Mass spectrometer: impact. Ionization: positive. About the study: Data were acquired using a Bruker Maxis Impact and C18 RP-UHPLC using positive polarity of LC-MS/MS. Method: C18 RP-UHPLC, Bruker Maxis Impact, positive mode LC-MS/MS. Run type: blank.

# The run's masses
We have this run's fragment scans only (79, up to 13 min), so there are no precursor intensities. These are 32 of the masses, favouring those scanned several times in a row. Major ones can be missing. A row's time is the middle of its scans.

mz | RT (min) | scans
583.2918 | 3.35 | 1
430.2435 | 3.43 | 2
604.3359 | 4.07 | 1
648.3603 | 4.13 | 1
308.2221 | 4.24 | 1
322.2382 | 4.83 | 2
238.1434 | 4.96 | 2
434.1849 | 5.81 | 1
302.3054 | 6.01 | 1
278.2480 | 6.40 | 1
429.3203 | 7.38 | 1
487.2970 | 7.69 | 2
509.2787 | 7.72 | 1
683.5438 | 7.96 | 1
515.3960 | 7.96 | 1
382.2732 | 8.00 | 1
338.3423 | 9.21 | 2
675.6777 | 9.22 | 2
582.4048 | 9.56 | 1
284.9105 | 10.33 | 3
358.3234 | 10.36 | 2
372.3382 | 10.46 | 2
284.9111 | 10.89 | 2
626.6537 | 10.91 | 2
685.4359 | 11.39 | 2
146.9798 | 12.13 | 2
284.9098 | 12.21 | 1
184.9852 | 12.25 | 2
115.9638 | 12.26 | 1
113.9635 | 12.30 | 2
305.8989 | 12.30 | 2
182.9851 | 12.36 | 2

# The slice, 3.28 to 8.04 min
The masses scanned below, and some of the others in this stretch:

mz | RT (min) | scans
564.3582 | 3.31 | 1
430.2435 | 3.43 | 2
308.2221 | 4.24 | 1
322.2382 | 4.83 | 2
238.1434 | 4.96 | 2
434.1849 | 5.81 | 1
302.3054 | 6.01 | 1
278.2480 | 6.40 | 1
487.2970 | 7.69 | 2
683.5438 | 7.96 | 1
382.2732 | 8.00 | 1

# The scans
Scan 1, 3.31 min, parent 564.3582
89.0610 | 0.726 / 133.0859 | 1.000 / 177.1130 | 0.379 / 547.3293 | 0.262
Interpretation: Best structure, with high confidence: dodecaethylene glycol, OCCOCCOCCOCCOCCOCCOCCOCCOCCOCCOCCOCCO (C24H50O13, [M+NH4]+). (p = 0.96). Likely class: Organooxygen compounds.
Possible structures for C24H50O13 [M+NH4]+ (probability): dodecaethylene glycol, OCCOCCOCCOCCOCCOCCOCCOCCOCCOCCOCCOCCO: 96%; not listed: 4%
Annotated peaks: 547.3293: C24H51O13+ loss of NH3; 177.1130: C8H17O4+; 133.0859: C6H13O3+

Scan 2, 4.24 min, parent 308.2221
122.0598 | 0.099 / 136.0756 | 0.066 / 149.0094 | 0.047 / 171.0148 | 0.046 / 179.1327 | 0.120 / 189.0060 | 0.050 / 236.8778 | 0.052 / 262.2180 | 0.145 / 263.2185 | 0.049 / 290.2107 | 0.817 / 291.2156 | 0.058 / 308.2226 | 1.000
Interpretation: Likely formula C18H29NO3 ([M+H]+, ion C18H30NO3+). (p = 0.97).
Annotated peaks: 308.2226: C18H30NO3+ (precursor); 290.2107: C18H28NO2+ loss of H2O; 262.2180: C17H28NO+ loss of CH2O2; 136.0756: C8H10NO+; 122.0598: C7H8NO+

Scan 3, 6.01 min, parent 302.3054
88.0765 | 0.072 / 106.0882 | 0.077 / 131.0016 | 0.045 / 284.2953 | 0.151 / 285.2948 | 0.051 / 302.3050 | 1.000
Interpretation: Likely formula C18H39NO2 ([M+H]+, ion C18H40NO2+). (p = 0.91).
Possible structures (probability): stearic acid, CCCCCCCCCCCCCCCCCC(=O)O as [M+NH4]+: 8%; 2,2'-(Tetradecylimino)diethanol, CCCCCCCCCCCCCCN(CCO)CCO as [M+H]+: 4%; not listed: 88%
Annotated peaks: 302.3050: C18H40NO2+ (precursor); 284.2953: C18H38NO+ loss of H2O; 88.0765: C4H10NO+

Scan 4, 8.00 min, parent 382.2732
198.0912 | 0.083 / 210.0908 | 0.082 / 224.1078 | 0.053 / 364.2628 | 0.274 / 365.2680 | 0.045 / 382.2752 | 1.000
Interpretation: Composition C25H36NO2+; not identified further. (p = 0.96).
Annotated peaks: 382.2752: C25H36NO2+ (precursor); 364.2628: C25H34NO+ loss of H2O; 224.1078: C15H14NO+; 210.0908: C14H12NO+; 198.0912: C13H12NO+

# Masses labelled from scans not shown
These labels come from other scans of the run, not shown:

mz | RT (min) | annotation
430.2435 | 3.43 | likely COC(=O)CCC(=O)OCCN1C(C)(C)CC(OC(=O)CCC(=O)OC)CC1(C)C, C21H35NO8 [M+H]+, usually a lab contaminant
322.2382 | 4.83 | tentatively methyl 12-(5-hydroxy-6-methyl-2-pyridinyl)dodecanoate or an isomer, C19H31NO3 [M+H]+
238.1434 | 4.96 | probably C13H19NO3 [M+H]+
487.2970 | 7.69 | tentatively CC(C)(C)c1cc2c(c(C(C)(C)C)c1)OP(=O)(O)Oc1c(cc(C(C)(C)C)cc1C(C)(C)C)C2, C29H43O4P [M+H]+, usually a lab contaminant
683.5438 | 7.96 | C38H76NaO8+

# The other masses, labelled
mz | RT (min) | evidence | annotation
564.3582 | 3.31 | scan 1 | dodecaethylene glycol, C24H50O13 [M+NH4]+, usually a lab contaminant
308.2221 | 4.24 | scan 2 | probably C18H29NO3 [M+H]+
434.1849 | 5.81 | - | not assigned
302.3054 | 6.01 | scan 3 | probably C18H39NO2 [M+H]+
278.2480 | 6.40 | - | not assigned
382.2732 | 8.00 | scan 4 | C25H36NO2+